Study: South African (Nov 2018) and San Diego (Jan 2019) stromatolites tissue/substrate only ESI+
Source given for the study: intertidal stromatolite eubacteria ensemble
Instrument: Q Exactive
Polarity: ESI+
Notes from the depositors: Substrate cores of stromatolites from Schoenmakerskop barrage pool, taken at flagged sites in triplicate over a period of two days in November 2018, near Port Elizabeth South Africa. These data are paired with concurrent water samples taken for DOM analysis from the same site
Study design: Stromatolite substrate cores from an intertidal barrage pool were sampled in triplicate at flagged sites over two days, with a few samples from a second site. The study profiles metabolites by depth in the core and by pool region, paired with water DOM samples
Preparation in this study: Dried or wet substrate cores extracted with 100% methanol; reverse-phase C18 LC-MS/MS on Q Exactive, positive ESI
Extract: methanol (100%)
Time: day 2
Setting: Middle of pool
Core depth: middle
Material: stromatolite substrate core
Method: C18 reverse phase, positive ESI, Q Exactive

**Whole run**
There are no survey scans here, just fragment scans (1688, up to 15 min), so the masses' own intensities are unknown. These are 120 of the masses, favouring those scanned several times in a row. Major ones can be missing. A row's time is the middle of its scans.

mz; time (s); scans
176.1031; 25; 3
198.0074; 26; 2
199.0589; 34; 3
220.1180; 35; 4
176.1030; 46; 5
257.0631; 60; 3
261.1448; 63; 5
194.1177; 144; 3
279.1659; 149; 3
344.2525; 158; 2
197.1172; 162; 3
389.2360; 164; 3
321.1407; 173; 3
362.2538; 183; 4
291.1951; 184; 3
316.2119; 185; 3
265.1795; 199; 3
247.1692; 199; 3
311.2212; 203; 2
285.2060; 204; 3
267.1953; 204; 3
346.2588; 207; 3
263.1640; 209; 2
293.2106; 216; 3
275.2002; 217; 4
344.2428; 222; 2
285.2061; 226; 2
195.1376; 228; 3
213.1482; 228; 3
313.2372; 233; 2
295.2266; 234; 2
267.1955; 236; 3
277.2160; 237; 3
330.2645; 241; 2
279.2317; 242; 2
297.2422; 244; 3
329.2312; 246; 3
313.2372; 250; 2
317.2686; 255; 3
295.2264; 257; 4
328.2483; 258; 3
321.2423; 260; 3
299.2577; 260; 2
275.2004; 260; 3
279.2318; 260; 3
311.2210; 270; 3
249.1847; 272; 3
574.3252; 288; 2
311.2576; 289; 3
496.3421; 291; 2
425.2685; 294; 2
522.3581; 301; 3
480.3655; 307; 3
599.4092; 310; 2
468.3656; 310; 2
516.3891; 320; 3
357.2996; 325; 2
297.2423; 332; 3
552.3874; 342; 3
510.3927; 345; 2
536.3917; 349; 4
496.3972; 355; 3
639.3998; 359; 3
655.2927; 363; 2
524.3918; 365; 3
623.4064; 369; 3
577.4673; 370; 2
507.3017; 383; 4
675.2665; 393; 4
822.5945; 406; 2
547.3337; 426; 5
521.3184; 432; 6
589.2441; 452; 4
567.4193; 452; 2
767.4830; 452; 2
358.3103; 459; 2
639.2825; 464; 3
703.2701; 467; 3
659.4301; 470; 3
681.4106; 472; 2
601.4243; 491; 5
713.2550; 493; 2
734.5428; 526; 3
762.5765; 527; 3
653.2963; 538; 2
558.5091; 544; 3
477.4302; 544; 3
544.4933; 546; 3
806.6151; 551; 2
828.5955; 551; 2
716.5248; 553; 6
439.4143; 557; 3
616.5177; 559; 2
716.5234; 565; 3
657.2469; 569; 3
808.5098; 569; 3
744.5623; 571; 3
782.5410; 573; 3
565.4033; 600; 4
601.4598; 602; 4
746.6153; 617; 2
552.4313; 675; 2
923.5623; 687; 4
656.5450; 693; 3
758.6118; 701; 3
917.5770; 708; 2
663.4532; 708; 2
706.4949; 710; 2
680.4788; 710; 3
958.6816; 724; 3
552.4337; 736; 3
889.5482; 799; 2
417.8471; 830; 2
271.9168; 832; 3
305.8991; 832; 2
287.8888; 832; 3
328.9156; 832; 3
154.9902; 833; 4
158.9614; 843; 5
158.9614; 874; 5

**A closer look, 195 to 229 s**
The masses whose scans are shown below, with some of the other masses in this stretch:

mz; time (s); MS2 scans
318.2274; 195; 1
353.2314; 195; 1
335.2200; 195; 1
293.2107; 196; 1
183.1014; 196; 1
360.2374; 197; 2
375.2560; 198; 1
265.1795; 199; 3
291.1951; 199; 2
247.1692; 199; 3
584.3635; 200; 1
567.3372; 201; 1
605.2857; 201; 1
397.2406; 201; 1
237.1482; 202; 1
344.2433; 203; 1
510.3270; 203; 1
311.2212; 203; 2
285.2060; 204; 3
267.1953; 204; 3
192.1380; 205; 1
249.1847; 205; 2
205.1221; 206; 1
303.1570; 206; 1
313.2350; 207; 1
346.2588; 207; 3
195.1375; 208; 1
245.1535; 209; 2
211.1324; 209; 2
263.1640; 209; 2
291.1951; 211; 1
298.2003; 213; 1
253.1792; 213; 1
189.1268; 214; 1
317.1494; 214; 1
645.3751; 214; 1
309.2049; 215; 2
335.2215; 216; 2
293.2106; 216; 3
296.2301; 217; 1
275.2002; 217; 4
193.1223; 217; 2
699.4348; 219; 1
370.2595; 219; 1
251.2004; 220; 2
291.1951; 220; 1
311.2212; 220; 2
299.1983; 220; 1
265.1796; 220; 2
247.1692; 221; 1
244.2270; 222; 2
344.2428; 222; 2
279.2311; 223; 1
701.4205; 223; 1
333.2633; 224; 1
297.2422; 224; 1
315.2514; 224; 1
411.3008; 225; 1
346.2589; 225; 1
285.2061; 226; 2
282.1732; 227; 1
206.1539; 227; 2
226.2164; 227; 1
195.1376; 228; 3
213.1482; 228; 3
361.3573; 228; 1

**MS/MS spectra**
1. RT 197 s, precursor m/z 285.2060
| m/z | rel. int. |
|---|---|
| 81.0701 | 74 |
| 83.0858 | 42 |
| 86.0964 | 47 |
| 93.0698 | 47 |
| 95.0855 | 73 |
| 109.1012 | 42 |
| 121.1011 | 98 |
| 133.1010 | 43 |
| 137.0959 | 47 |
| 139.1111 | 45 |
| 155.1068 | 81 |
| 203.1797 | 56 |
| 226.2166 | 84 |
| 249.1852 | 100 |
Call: Mass differences fit 2 H2O to 249.1852. Low-mass fragments fit 155.1068 C9H15O2+, 137.0959 C9H13O+, 109.1012 C8H13+, 95.0855 C7H11+, 93.0698 C7H9+, 86.0964 C5H12N+, 83.0858 C6H11+, 81.0701 C6H9+. Commonly read as 86.0964 (leucine or isoleucine immonium), though other structures fit. No formula scored well. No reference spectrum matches.

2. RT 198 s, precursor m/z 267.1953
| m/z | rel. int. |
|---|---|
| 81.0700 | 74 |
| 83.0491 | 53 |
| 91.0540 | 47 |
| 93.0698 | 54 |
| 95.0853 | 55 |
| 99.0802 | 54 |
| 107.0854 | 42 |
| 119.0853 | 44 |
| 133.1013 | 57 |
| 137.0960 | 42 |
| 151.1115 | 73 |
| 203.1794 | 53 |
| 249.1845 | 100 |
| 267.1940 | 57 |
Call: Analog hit: FA 18:2;O3 | [M+H-2H2O]+ | delta -26.0157 | -C2H2. (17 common, 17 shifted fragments) That gives C16H27O3+. The formula is firmer than the structure.
Peak assignments:
267.1940 = C16H27O3+ (precursor)
249.1845 = C16H25O2+ loss of H2O
203.1794 = C15H23+ loss of CH2O2 + H2O
151.1115 = C10H15O+
137.0960 = C9H13O+
133.1013 = C10H13+
119.0853 = C9H11+
107.0854 = C8H11+
99.0802 = C6H11O+
95.0853 = C7H11+
93.0698 = C7H9+
91.0540 = C7H7+
83.0491 = C5H7O+
81.0700 = C6H9+

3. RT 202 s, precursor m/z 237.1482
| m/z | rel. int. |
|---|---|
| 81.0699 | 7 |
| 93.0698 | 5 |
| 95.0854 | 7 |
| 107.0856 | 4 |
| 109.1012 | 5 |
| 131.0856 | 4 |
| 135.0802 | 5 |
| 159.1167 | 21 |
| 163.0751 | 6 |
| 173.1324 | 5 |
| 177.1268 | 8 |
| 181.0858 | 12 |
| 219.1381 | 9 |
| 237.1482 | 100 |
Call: Likely formula C14H20O3 ([M+H]+, ion C14H21O3+). (p = 0.89).
Peak assignments:
237.1482 = C14H21O3+ (precursor)
219.1381 = C14H19O2+ loss of H2O
181.0858 = C10H13O3+ loss of C4H8
177.1268 = C12H17O+ loss of C2H4O2
173.1324 = C13H17+ loss of CH2O2 + H2O
163.0751 = C10H11O2+ loss of C4H10O
159.1167 = C12H15+ loss of C2H6O3
135.0802 = C9H11O+
131.0856 = C10H11+
109.1012 = C8H13+
107.0856 = C8H11+
95.0854 = C7H11+
93.0698 = C7H9+
81.0699 = C6H9+

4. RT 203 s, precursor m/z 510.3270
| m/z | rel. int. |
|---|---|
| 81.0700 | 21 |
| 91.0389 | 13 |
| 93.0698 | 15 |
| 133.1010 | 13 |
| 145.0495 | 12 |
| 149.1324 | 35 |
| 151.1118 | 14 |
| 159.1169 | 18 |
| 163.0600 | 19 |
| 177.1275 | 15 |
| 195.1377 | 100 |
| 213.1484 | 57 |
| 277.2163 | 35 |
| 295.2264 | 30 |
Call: Likely formula C24H44O10 ([M+NH4]+, ion C24H48NO10+). (p = 0.97). Likely class: Fatty Acyls.
Peak assignments:
277.2163 = C18H29O2+
213.1484 = C12H21O3+
195.1377 = C12H19O2+
177.1275 = C12H17O+
163.0600 = C6H11O5+
159.1169 = C12H15+
151.1118 = C10H15O+
149.1324 = C11H17+
145.0495 = C6H9O4+
133.1010 = C10H13+
93.0698 = C7H9+
91.0389 = C3H7O3+
81.0700 = C6H9+

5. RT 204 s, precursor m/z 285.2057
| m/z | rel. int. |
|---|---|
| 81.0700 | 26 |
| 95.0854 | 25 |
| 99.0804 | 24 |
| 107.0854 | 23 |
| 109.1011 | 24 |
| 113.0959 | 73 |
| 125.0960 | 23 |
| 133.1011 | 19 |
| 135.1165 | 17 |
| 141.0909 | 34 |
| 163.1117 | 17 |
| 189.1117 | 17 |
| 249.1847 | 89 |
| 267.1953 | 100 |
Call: Likely formula C16H28O4 ([M+H]+, ion C16H29O4+). (p = 0.73).
Peak assignments:
267.1953 = C16H27O3+ loss of H2O
249.1847 = C16H25O2+ loss of 2 H2O
189.1117 = C9H17O4+ loss of C7H12
141.0909 = C8H13O2+
135.1165 = C10H15+
133.1011 = C10H13+
125.0960 = C8H13O+
113.0959 = C7H13O+
109.1011 = C8H13+
107.0854 = C8H11+
99.0804 = C6H11O+
95.0854 = C7H11+
81.0700 = C6H9+

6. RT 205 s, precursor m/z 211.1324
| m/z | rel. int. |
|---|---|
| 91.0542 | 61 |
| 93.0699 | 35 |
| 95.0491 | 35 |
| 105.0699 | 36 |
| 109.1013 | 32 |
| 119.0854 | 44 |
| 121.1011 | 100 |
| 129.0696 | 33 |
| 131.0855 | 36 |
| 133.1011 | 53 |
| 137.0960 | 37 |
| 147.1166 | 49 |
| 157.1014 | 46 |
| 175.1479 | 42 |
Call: Composition C12H19O3+; not identified further. (p = 1.00).
Peak assignments:
157.1014 = C12H13+ loss of 3 H2O
147.1166 = C11H15+ loss of CH2O2 + H2O
137.0960 = C9H13O+ loss of C3H6O2
133.1011 = C10H13+ loss of C2H6O3
131.0855 = C10H11+
129.0696 = C10H9+
119.0854 = C9H11+ loss of C3H8O3
109.1013 = C8H13+
105.0699 = C8H9+
95.0491 = C6H7O+
93.0699 = C7H9+
91.0542 = C7H7+

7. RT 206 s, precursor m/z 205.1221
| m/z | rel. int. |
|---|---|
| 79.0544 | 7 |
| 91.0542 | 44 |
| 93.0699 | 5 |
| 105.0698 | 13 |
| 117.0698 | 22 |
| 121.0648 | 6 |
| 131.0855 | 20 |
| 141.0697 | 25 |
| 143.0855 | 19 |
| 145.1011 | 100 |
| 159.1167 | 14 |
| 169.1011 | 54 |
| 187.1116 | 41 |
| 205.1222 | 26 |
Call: Composition C13H17O2+; not identified further. (p = 0.99).
Peak assignments:
205.1222 = C13H17O2+ (precursor)
187.1116 = C13H15O+ loss of H2O
169.1011 = C13H13+ loss of 2 H2O
159.1167 = C12H15+ loss of CH2O2
145.1011 = C11H13+ loss of C2H4O2
143.0855 = C11H11+ loss of C2H6O2
141.0697 = C11H9+
131.0855 = C10H11+ loss of C3H6O2
121.0648 = C8H9O+ loss of C5H8O
117.0698 = C9H9+ loss of C4H8O2
105.0698 = C8H9+
93.0699 = C7H9+
91.0542 = C7H7+
79.0544 = C6H7+

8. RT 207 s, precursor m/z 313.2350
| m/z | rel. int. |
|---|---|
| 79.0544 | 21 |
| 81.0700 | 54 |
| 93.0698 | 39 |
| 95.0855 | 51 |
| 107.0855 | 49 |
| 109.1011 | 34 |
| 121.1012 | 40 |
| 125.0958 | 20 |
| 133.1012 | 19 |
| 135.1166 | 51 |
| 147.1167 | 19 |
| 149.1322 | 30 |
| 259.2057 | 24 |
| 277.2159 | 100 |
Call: Composition C18H33O4+; not identified further. (p = 1.00).
Peak assignments:
277.2159 = C18H29O2+ loss of 2 H2O
259.2057 = C18H27O+ loss of 3 H2O
149.1322 = C11H17+
147.1167 = C11H15+
135.1166 = C10H15+
133.1012 = C10H13+
125.0958 = C8H13O+
109.1011 = C8H13+
107.0855 = C8H11+
95.0855 = C7H11+
93.0698 = C7H9+
81.0700 = C6H9+
79.0544 = C6H7+

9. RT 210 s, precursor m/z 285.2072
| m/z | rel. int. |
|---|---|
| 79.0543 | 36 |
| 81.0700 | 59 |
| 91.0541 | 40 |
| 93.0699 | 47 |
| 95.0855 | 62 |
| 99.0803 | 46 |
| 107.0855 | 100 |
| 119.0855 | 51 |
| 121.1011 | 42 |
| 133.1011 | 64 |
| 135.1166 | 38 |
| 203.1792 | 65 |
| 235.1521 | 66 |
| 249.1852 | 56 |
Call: Likely formula C16H28O4 ([M+H]+, ion C16H29O4+). (p = 0.78).
Peak assignments:
249.1852 = C16H25O2+ loss of 2 H2O
203.1792 = C15H23+
135.1166 = C10H15+
133.1011 = C10H13+
119.0855 = C9H11+
107.0855 = C8H11+
99.0803 = C6H11O+
95.0855 = C7H11+
93.0699 = C7H9+
91.0541 = C7H7+
81.0700 = C6H9+
79.0543 = C6H7+

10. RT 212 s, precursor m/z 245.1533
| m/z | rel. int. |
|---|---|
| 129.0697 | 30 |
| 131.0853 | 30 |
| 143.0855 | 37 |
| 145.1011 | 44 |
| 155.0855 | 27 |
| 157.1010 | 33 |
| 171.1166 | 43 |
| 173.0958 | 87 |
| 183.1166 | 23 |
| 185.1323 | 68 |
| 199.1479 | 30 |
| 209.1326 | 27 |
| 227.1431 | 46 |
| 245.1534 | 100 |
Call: Composition C16H21O2+; not identified further. (p = 1.00).
Peak assignments:
245.1534 = C16H21O2+ (precursor)
227.1431 = C16H19O+ loss of H2O
209.1326 = C16H17+ loss of 2 H2O
199.1479 = C15H19+ loss of CH2O2
185.1323 = C14H17+ loss of C2H4O2
183.1166 = C14H15+ loss of C2H6O2
173.0958 = C12H13O+ loss of C4H8O
171.1166 = C13H15+ loss of C3H6O2
157.1010 = C12H13+ loss of C4H8O2
155.0855 = C12H11+ loss of C4H10O2
145.1011 = C11H13+
143.0855 = C11H11+
131.0853 = C10H11+
129.0697 = C10H9+

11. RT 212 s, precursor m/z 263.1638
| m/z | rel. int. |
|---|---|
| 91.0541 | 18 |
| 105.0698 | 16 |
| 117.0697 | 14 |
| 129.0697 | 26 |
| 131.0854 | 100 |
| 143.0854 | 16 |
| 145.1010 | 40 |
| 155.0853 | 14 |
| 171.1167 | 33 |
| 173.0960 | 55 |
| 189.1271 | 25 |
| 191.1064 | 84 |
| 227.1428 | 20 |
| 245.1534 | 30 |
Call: Composition C16H23O3+; not identified further. (p = 1.00).
Possible structures for C16H24O4 [M+H-H2O]+ (probability):
CCC(=O)C=CC1CCC(O)C1CC=CCCC(=O)O, p=0.10
other, p=0.90
Peak assignments:
245.1534 = C16H21O2+ loss of H2O
227.1428 = C16H19O+ loss of 2 H2O
191.1064 = C12H15O2+ loss of C4H8O
189.1271 = C13H17O+ loss of C3H6O2
173.0960 = C12H13O+ loss of C4H10O2
171.1167 = C13H15+ loss of C3H8O3
145.1010 = C11H13+
143.0854 = C11H11+
131.0854 = C10H11+
129.0697 = C10H9+
117.0697 = C9H9+
105.0698 = C8H9+
91.0541 = C7H7+

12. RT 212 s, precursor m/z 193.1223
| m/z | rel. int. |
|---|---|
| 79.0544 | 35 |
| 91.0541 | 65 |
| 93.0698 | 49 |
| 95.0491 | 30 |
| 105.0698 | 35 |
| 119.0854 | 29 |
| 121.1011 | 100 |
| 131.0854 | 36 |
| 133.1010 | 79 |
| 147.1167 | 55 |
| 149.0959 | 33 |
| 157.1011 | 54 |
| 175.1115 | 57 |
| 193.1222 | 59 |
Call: Composition C12H17O2+; not identified further. (p = 1.00).
Peak assignments:
193.1222 = C12H17O2+ (precursor)
175.1115 = C12H15O+ loss of H2O
157.1011 = C12H13+ loss of 2 H2O
149.0959 = C10H13O+ loss of C2H4O
147.1167 = C11H15+ loss of CH2O2
133.1010 = C10H13+ loss of C2H4O2
131.0854 = C10H11+ loss of C2H6O2
119.0854 = C9H11+ loss of C3H6O2
105.0698 = C8H9+ loss of C4H8O2
95.0491 = C6H7O+ loss of C6H10O
93.0698 = C7H9+
91.0541 = C7H7+
79.0544 = C6H7+

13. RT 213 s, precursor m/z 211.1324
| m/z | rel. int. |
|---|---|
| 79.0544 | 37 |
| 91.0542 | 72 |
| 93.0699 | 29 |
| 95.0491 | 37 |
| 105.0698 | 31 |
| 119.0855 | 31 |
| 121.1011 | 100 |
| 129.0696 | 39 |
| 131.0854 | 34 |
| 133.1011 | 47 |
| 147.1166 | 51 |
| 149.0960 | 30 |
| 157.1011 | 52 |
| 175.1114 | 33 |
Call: Likely formula C12H18O3 ([M+H]+, ion C12H19O3+). (p = 0.72).
Peak assignments:
175.1114 = C12H15O+ loss of 2 H2O
157.1011 = C12H13+ loss of 3 H2O
149.0960 = C10H13O+ loss of C2H6O2
147.1166 = C11H15+ loss of CH2O2 + H2O
133.1011 = C10H13+ loss of C2H6O3
131.0854 = C10H11+
129.0696 = C10H9+
119.0855 = C9H11+ loss of C3H8O3
105.0698 = C8H9+
95.0491 = C6H7O+
93.0699 = C7H9+
91.0542 = C7H7+
79.0544 = C6H7+

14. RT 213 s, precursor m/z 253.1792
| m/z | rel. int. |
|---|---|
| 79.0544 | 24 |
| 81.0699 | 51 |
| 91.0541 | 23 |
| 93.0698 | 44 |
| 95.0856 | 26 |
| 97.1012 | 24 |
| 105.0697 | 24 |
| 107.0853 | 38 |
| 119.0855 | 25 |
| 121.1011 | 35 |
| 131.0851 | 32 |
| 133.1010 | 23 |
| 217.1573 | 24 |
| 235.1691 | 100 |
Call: Composition C15H25O3+; not identified further. (p = 1.00).
Peak assignments:
235.1691 = C15H23O2+ loss of H2O
133.1010 = C10H13+
131.0851 = C10H11+
119.0855 = C9H11+
107.0853 = C8H11+
105.0697 = C8H9+
97.1012 = C7H13+
95.0856 = C7H11+
93.0698 = C7H9+
91.0541 = C7H7+
81.0699 = C6H9+
79.0544 = C6H7+

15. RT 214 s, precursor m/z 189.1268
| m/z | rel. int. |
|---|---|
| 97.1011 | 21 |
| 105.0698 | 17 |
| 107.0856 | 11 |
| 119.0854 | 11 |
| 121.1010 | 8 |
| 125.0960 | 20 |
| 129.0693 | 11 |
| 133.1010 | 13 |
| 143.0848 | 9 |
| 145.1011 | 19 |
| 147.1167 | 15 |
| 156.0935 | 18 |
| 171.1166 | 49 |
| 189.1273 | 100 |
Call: Composition C13H17O+; not identified further. (p = 1.00).
Peak assignments:
189.1273 = C13H17O+ (precursor)
171.1166 = C13H15+ loss of H2O
156.0935 = C12H12+•
147.1167 = C11H15+ loss of C2H2O
145.1011 = C11H13+ loss of C2H4O
143.0848 = C11H11+ loss of C2H6O
133.1010 = C10H13+ loss of C3H4O
129.0693 = C10H9+ loss of C3H8O
125.0960 = C8H13O+ loss of C5H4
119.0854 = C9H11+ loss of C4H6O
107.0856 = C8H11+ loss of C5H6O
105.0698 = C8H9+ loss of C5H8O
97.1011 = C7H13+ loss of C6H4O

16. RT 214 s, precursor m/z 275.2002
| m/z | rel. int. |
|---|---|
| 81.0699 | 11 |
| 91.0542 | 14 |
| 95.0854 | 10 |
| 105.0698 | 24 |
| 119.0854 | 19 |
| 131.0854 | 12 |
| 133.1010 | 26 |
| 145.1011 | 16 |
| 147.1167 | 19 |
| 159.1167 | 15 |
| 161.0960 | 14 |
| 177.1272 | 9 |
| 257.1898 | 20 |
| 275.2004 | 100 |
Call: Composition C18H27O2+; not identified further. (p = 1.00). Likely class: Fatty Acyls. May be an in-source fragment.
Peak assignments:
275.2004 = C18H27O2+ (precursor)
257.1898 = C18H25O+ loss of H2O
177.1272 = C12H17O+ loss of C6H10O
161.0960 = C11H13O+
159.1167 = C12H15+
147.1167 = C11H15+
145.1011 = C11H13+
133.1010 = C10H13+
131.0854 = C10H11+
119.0854 = C9H11+
105.0698 = C8H9+
95.0854 = C7H11+
91.0542 = C7H7+
81.0699 = C6H9+

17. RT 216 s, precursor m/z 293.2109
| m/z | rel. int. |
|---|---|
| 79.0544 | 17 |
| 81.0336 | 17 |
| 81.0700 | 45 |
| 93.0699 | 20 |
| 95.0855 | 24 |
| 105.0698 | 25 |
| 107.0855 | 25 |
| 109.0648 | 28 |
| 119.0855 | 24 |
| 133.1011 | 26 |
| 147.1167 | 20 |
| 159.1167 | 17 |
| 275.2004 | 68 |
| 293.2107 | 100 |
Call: Composition C18H29O3+; not identified further. (p = 1.00). Likely class: Fatty Acyls.
Peak assignments:
293.2107 = C18H29O3+ (precursor)
275.2004 = C18H27O2+ loss of H2O
159.1167 = C12H15+
147.1167 = C11H15+
133.1011 = C10H13+
119.0855 = C9H11+
109.0648 = C7H9O+
107.0855 = C8H11+
105.0698 = C8H9+
95.0855 = C7H11+
93.0699 = C7H9+
81.0700 = C6H9+
81.0336 = C5H5O+
79.0544 = C6H7+

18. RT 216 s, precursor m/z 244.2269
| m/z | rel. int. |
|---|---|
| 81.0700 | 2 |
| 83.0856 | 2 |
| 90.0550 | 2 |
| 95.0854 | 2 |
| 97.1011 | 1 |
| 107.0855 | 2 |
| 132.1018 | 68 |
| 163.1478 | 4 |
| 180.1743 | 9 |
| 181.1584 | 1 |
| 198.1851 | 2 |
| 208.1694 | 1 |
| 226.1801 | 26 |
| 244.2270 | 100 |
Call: Likely formula C14H29NO2 ([M+H]+, ion C14H30NO2+). (p = 0.73).
Possible structures for C14H29NO2 [M+H]+ (probability):
CCCCCC(CC)NC(CC(C)C)C(=O)O, p=0.27
other, p=0.73
Peak assignments:
244.2270 = C14H30NO2+ (precursor)
180.1743 = C12H22N+
163.1478 = C12H19+
132.1018 = C6H14NO2+

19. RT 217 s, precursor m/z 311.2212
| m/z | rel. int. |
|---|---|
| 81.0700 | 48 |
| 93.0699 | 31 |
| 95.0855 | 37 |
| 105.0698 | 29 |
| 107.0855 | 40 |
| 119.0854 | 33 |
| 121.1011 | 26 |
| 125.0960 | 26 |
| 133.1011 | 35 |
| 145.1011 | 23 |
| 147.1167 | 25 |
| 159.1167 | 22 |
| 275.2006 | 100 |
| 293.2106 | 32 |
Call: Composition C18H31O4+; not identified further. (p = 1.00). Likely class: Fatty Acyls.
Peak assignments:
293.2106 = C18H29O3+ loss of H2O
275.2006 = C18H27O2+ loss of 2 H2O
159.1167 = C12H15+
147.1167 = C11H15+
145.1011 = C11H13+
133.1011 = C10H13+
125.0960 = C8H13O+
119.0854 = C9H11+
107.0855 = C8H11+
105.0698 = C8H9+
95.0855 = C7H11+
93.0699 = C7H9+
81.0700 = C6H9+

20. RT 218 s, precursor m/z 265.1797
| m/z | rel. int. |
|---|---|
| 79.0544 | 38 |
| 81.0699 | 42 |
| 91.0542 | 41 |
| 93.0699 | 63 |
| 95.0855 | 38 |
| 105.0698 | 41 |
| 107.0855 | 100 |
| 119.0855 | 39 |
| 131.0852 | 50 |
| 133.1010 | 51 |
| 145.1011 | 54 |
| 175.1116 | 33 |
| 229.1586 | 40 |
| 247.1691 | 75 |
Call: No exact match. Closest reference: Verrucarol, CC1=CC2OC3CC(O)C(C)(C2(CO)CC1)C31CO1 ([M+H]+ 267.1591), shifted by -1.9793 (+CH2 -O). (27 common, 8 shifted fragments) Formula C16H24O3, [M+H]+. The scaffold is a hypothesis.
Peak assignments:
247.1691 = C16H23O2+ loss of H2O
229.1586 = C16H21O+ loss of 2 H2O
175.1116 = C12H15O+ loss of C4H10O2
145.1011 = C11H13+
133.1010 = C10H13+
131.0852 = C10H11+
119.0855 = C9H11+
107.0855 = C8H11+
105.0698 = C8H9+
95.0855 = C7H11+
93.0699 = C7H9+
91.0542 = C7H7+
81.0699 = C6H9+
79.0544 = C6H7+

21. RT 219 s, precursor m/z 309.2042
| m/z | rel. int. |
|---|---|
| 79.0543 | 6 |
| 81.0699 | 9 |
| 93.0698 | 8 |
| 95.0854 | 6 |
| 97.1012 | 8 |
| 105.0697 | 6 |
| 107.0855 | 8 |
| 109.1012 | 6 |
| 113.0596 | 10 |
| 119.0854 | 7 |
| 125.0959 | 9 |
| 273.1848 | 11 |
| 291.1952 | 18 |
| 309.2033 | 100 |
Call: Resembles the [M+H-2H2O]+ spectrum of FA 18:2;O3 (m/z 293.2111); the precursor differs by +O. (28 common, 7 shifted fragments) That gives C18H29O4+. Probably an extra oxygen (hydroxylated or oxidized form); the site is not known. Treat the relationship as a lead only.
Peak assignments:
309.2033 = C18H29O4+ (precursor)
291.1952 = C18H27O3+ loss of H2O
273.1848 = C18H25O2+ loss of 2 H2O
125.0959 = C8H13O+
119.0854 = C9H11+
113.0596 = C6H9O2+
109.1012 = C8H13+
107.0855 = C8H11+
105.0697 = C8H9+
97.1012 = C7H13+
95.0854 = C7H11+
93.0698 = C7H9+
81.0699 = C6H9+
79.0543 = C6H7+

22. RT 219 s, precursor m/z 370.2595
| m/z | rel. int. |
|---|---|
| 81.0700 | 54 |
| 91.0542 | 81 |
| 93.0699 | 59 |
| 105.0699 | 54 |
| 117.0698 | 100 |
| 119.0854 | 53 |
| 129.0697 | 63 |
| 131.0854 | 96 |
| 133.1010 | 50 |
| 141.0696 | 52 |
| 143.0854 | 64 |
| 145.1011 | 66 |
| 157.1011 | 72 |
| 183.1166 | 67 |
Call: Likely formula C20H32O5 ([M+NH4]+, ion C20H36NO5+). (p = 0.99).
Peak assignments:
183.1166 = C14H15+
157.1011 = C12H13+
145.1011 = C11H13+
143.0854 = C11H11+
141.0696 = C11H9+
133.1010 = C10H13+
131.0854 = C10H11+
129.0697 = C10H9+
119.0854 = C9H11+
117.0698 = C9H9+
105.0699 = C8H9+
93.0699 = C7H9+
91.0542 = C7H7+
81.0700 = C6H9+

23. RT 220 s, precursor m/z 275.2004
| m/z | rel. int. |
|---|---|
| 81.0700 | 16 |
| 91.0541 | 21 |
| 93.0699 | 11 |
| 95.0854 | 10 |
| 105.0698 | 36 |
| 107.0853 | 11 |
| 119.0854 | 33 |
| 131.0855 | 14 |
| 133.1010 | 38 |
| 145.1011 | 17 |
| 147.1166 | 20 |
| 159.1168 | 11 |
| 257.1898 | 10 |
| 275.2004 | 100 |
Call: Composition C18H27O2+; not identified further. (p = 1.00). Likely class: Fatty Acyls. May be an in-source fragment.
Peak assignments:
275.2004 = C18H27O2+ (precursor)
257.1898 = C18H25O+ loss of H2O
159.1168 = C12H15+
147.1166 = C11H15+
145.1011 = C11H13+
133.1010 = C10H13+
131.0855 = C10H11+
119.0854 = C9H11+
107.0853 = C8H11+
105.0698 = C8H9+
95.0854 = C7H11+
93.0699 = C7H9+
91.0541 = C7H7+
81.0700 = C6H9+

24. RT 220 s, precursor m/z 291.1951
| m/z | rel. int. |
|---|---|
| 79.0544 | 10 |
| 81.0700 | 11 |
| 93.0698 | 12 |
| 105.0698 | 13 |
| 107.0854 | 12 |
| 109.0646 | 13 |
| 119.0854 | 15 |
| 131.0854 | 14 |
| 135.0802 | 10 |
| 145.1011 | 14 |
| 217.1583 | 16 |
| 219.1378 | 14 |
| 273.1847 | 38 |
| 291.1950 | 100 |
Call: Composition C18H27O3+; not identified further. (p = 1.00).
Peak assignments:
291.1950 = C18H27O3+ (precursor)
273.1847 = C18H25O2+ loss of H2O
219.1378 = C14H19O2+ loss of C4H8O
217.1583 = C15H21O+ loss of C3H6O2
145.1011 = C11H13+
135.0802 = C9H11O+
131.0854 = C10H11+
119.0854 = C9H11+
109.0646 = C7H9O+
107.0854 = C8H11+
105.0698 = C8H9+
93.0698 = C7H9+
81.0700 = C6H9+
79.0544 = C6H7+

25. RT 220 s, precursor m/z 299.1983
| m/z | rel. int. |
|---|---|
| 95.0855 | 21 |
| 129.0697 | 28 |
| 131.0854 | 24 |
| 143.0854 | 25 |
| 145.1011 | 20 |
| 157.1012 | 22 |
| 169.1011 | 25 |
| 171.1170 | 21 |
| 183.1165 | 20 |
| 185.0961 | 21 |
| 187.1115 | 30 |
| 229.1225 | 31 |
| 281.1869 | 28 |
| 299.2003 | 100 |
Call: Composition C20H27O2+; not identified further. (p = 1.00).
Peak assignments:
299.2003 = C20H27O2+ (precursor)
229.1225 = C15H17O2+ loss of C5H10
187.1115 = C13H15O+
185.0961 = C13H13O+
183.1165 = C14H15+
171.1170 = C13H15+
169.1011 = C13H13+
157.1012 = C12H13+
145.1011 = C11H13+
143.0854 = C11H11+
131.0854 = C10H11+
129.0697 = C10H9+
95.0855 = C7H11+

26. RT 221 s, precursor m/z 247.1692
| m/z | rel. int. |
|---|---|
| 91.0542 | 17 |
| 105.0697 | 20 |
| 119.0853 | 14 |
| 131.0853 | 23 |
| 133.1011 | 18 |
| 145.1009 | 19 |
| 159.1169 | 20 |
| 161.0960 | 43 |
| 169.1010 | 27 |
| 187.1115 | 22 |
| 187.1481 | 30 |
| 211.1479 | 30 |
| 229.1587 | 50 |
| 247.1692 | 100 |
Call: Appears at about the same time as scan 20, and together they fit one molecule, C16H24O3, as [M+H]+ there and [M+H-H2O]+ here. So this ion is probably C16H23O2+.
Peak assignments:
247.1692 = C16H23O2+ (precursor)
229.1587 = C16H21O+ loss of H2O
211.1479 = C16H19+ loss of 2 H2O
187.1481 = C14H19+ loss of C2H4O2
187.1115 = C13H15O+ loss of C3H8O
169.1010 = C13H13+
161.0960 = C11H13O+ loss of C5H10O
159.1169 = C12H15+ loss of C4H8O2
145.1009 = C11H13+
133.1011 = C10H13+
131.0853 = C10H11+
119.0853 = C9H11+
105.0697 = C8H9+
91.0542 = C7H7+

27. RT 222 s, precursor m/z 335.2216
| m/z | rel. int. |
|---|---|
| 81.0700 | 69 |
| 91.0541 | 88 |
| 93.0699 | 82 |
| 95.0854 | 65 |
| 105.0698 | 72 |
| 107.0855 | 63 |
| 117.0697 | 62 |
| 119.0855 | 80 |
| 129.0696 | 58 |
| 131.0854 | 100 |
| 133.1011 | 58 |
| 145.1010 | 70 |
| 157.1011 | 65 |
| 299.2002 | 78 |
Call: Likely formula C20H30O4 ([M+H]+, ion C20H31O4+). (p = 0.87).
Peak assignments:
299.2002 = C20H27O2+ loss of 2 H2O
157.1011 = C12H13+
145.1010 = C11H13+
133.1011 = C10H13+
131.0854 = C10H11+
129.0696 = C10H9+
119.0855 = C9H11+
117.0697 = C9H9+
107.0855 = C8H11+
105.0698 = C8H9+
95.0854 = C7H11+
93.0699 = C7H9+
91.0541 = C7H7+
81.0700 = C6H9+

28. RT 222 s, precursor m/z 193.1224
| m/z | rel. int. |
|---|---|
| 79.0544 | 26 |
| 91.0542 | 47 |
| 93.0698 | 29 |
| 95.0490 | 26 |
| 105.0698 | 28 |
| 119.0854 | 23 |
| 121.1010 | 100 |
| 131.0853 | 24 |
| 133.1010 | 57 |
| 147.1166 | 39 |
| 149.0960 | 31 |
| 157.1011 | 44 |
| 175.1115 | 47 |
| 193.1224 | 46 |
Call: Composition C12H17O2+; not identified further. (p = 1.00).
Possible structures for C12H18O3 [M+H-H2O]+ (probability):
Jasmonic acid, CCC=CCC1C(=O)CCC1CC(=O)O, p=0.07
other, p=0.93
Peak assignments:
193.1224 = C12H17O2+ (precursor)
175.1115 = C12H15O+ loss of H2O
157.1011 = C12H13+ loss of 2 H2O
149.0960 = C10H13O+ loss of C2H4O
147.1166 = C11H15+ loss of CH2O2
133.1010 = C10H13+ loss of C2H4O2
131.0853 = C10H11+ loss of C2H6O2
119.0854 = C9H11+ loss of C3H6O2
105.0698 = C8H9+ loss of C4H8O2
95.0490 = C6H7O+ loss of C6H10O
93.0698 = C7H9+
91.0542 = C7H7+
79.0544 = C6H7+

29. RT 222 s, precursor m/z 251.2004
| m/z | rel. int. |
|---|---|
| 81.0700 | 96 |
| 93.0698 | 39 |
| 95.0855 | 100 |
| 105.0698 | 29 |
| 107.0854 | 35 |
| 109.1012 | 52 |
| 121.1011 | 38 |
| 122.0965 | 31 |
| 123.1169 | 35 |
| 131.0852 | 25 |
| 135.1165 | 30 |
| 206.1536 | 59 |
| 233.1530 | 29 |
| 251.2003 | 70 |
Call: Composition C16H27O2+; not identified further. (p = 1.00).
Peak assignments:
251.2003 = C16H27O2+ (precursor)
135.1165 = C10H15+
131.0852 = C10H11+
123.1169 = C9H15+
109.1012 = C8H13+
107.0854 = C8H11+
105.0698 = C8H9+
95.0855 = C7H11+
93.0698 = C7H9+
81.0700 = C6H9+

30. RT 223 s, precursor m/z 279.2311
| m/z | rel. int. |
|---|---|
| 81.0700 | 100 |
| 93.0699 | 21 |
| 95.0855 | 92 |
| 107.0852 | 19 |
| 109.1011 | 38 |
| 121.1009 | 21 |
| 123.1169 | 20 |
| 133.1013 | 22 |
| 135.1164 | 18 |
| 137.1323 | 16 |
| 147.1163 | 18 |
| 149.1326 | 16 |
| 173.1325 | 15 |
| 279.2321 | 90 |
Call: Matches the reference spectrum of FA 18:3: C18H30O2, ion [M+H]+. The chain is known only by its carbons and double bonds. Belongs to fatty acid.
Peak assignments:
279.2321 = C18H31O2+ (precursor)
149.1326 = C11H17+
147.1163 = C11H15+
137.1323 = C10H17+
135.1164 = C10H15+
133.1013 = C10H13+
123.1169 = C9H15+
109.1011 = C8H13+
107.0852 = C8H11+
95.0855 = C7H11+
93.0699 = C7H9+
81.0700 = C6H9+

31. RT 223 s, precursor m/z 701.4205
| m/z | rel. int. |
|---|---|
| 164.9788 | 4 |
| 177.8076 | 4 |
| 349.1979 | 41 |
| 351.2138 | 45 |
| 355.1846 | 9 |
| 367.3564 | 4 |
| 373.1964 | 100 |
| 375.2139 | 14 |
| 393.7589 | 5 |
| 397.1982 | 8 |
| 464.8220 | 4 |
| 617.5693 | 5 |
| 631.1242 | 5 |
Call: Formula candidates: C35H61N2O12+ 0.23. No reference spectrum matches.

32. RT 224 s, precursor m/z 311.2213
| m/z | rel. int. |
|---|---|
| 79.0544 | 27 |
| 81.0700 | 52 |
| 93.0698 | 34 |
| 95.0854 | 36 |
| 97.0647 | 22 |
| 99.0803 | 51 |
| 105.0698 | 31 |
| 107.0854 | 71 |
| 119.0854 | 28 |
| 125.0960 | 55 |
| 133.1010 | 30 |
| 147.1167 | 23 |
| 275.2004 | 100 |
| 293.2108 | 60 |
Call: Composition C18H31O4+; not identified further. (p = 1.00).
Peak assignments:
293.2108 = C18H29O3+ loss of H2O
275.2004 = C18H27O2+ loss of 2 H2O
147.1167 = C11H15+
133.1010 = C10H13+
125.0960 = C8H13O+
119.0854 = C9H11+
107.0854 = C8H11+
105.0698 = C8H9+
99.0803 = C6H11O+
97.0647 = C6H9O+
95.0854 = C7H11+
93.0698 = C7H9+
81.0700 = C6H9+
79.0544 = C6H7+

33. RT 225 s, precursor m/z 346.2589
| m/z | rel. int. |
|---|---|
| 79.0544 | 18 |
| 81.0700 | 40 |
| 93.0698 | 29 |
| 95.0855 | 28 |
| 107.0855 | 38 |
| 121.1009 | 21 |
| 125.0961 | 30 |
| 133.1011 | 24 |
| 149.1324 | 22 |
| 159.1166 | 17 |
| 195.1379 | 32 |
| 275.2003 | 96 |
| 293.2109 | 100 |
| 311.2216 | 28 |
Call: A weak lead: FA 18:2;O3, C18H32O5, [M+NH4]+. (p = 0.67).
Peak assignments:
311.2216 = C18H31O4+ loss of H2O + NH3
293.2109 = C18H29O3+ loss of 2 H2O + NH3
275.2003 = C18H27O2+
159.1166 = C12H15+
149.1324 = C11H17+
133.1011 = C10H13+
125.0961 = C8H13O+
107.0855 = C8H11+
95.0855 = C7H11+
93.0698 = C7H9+
81.0700 = C6H9+
79.0544 = C6H7+

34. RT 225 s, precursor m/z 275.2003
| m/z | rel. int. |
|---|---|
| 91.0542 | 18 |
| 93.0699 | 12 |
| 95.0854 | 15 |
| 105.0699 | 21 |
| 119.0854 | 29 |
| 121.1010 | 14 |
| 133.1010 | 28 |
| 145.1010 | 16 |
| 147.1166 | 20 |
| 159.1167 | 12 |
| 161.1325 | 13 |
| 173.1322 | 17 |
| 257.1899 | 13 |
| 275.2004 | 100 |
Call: Composition C18H27O2+; not identified further. (p = 1.00). Likely class: Fatty Acyls. May be an in-source fragment.
Peak assignments:
275.2004 = C18H27O2+ (precursor)
257.1899 = C18H25O+ loss of H2O
173.1322 = C13H17+
161.1325 = C12H17+
159.1167 = C12H15+
147.1166 = C11H15+
145.1010 = C11H13+
133.1010 = C10H13+
119.0854 = C9H11+
105.0699 = C8H9+
95.0854 = C7H11+
93.0699 = C7H9+
91.0542 = C7H7+

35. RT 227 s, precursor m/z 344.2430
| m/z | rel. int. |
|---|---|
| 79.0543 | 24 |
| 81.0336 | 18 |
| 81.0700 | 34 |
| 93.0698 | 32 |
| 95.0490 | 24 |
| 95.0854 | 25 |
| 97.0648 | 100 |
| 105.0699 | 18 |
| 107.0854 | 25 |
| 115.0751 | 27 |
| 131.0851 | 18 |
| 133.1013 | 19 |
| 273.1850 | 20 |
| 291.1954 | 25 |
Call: Likely formula C18H30O5 ([M+NH4]+, ion C18H34NO5+). (p = 0.98).
Peak assignments:
291.1954 = C18H27O3+ loss of 2 H2O + NH3
273.1850 = C18H25O2+
133.1013 = C10H13+
131.0851 = C10H11+
115.0751 = C6H11O2+
107.0854 = C8H11+
105.0699 = C8H9+
97.0648 = C6H9O+
95.0854 = C7H11+
95.0490 = C6H7O+
93.0698 = C7H9+
81.0700 = C6H9+
81.0336 = C5H5O+
79.0543 = C6H7+

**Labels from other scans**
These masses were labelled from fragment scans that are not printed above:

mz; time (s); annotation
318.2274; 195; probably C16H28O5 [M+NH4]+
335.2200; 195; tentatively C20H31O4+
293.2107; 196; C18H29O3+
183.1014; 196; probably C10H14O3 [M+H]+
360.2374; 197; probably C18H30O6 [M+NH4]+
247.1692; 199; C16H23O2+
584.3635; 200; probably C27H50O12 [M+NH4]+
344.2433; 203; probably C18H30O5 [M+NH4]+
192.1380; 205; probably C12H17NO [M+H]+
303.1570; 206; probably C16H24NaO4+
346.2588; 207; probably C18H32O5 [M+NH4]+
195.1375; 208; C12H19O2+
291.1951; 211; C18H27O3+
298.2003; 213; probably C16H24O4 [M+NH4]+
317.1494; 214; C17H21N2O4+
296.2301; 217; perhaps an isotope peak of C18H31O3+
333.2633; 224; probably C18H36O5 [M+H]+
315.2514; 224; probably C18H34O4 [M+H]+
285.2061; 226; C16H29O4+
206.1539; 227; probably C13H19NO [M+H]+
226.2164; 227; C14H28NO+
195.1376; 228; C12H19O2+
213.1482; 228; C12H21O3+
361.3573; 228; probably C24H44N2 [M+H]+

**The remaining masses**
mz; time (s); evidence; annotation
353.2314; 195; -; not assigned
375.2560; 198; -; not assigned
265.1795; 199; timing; probably [M+H-2H2O]+ of the molecule that gives 318.2274 (C16H28O5)
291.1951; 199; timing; probably [M+H-2H2O]+ of the molecule that gives 344.2433 (C18H30O5)
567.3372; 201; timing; probably [M+H]+ of the molecule that gives 584.3635 (C27H50O12)
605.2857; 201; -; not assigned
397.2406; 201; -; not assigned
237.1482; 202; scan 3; probably C14H20O3 [M+H]+
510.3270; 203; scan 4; probably C24H44O10 [M+NH4]+
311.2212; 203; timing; probably [M+H-H2O]+ of the molecule that gives 346.2588 (C18H32O5)
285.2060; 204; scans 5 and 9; probably C16H28O4 [M+H]+
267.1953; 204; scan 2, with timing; probably [M+H-H2O]+ of the molecule that gives 285.2060 (C16H28O4)
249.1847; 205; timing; probably [M+H-2H2O]+ of the molecule that gives 285.2060 (C16H28O4)
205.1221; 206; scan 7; C13H17O2+
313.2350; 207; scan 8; C18H33O4+
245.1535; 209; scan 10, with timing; probably [M+H-2H2O]+ of the molecule that gives 298.2003 (C16H24O4)
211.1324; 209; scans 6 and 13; probably C12H18O3 [M+H]+
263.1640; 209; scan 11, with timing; probably [M+H-H2O]+ of the molecule that gives 298.2003 (C16H24O4)
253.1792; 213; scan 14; C15H25O3+
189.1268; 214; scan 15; C13H17O+
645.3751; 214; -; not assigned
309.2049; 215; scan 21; C18H29O4+
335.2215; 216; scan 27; probably C20H30O4 [M+H]+
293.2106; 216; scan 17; C18H29O3+
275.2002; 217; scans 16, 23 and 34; C18H27O2+
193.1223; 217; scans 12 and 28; C12H17O2+
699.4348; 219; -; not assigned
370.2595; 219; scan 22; probably C20H32O5 [M+NH4]+
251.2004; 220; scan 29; C16H27O2+
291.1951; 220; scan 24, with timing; probably [M+H-2H2O]+ of the molecule that gives 344.2428 (C18H30O5)
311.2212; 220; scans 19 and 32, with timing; probably [M+H-H2O]+ of the molecule that gives 346.2589 (tentatively FA 18:2;O3)
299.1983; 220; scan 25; C20H27O2+
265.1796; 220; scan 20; probably C16H24O3 [M+H]+
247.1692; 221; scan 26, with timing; probably [M+H-H2O]+ of the molecule that gives 265.1796 (C16H24O3)
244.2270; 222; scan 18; probably C14H29NO2 [M+H]+
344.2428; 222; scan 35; probably C18H30O5 [M+NH4]+
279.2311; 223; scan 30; putatively FA 18:3, C18H30O2 [M+H]+
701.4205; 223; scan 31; not assigned
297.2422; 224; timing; probably [M+H-2H2O]+ of the molecule that gives 333.2633 (C18H36O5)
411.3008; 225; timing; probably [2M+H]+ of the molecule that gives 206.1539 (C13H19NO)
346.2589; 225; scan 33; tentatively FA 18:2;O3, C18H32O5 [M+NH4]+
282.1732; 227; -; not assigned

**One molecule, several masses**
- At 195 s, 2 masses probably come from one molecule, C16H28O5: 318.2274 [M+NH4]+ and 265.1795 [M+H-2H2O]+.
- At 200 s, 2 masses probably come from one molecule, C27H50O12: 584.3635 [M+NH4]+ and 567.3372 [M+H]+.
- At 203 s, 2 masses probably come from one molecule, C18H30O5: 344.2433 [M+NH4]+ and 291.1951 [M+H-2H2O]+.
- At 204 s, 3 masses probably come from one molecule, C16H28O4: 285.2060 [M+H]+, 267.1953 [M+H-H2O]+ and 249.1847 [M+H-2H2O]+.
- At 207 s, 2 masses probably come from one molecule, C18H32O5: 346.2588 [M+NH4]+ and 311.2212 [M+H-H2O]+.
- At 213 s, 3 masses probably come from one molecule, C16H24O4: 298.2003 [M+NH4]+, 263.1640 [M+H-H2O]+ and 245.1535 [M+H-2H2O]+.
- At 220 s, 2 masses probably come from one molecule, C16H24O3: 265.1796 [M+H]+ and 247.1692 [M+H-H2O]+.
- At 222 s, 2 masses probably come from one molecule, C18H30O5: 344.2428 [M+NH4]+ and 291.1951 [M+H-2H2O]+.
- At 224 s, 2 masses probably come from one molecule, C18H36O5: 333.2633 [M+H]+ and 297.2422 [M+H-2H2O]+.
- At 225 s, 2 masses probably come from one molecule, tentatively FA 18:2;O3 (C18H32O5): 346.2589 [M+NH4]+ and 311.2212 [M+H-H2O]+.
- At 227 s, 2 masses probably come from one molecule, C13H19NO: 206.1539 [M+H]+ and 411.3008 [2M+H]+.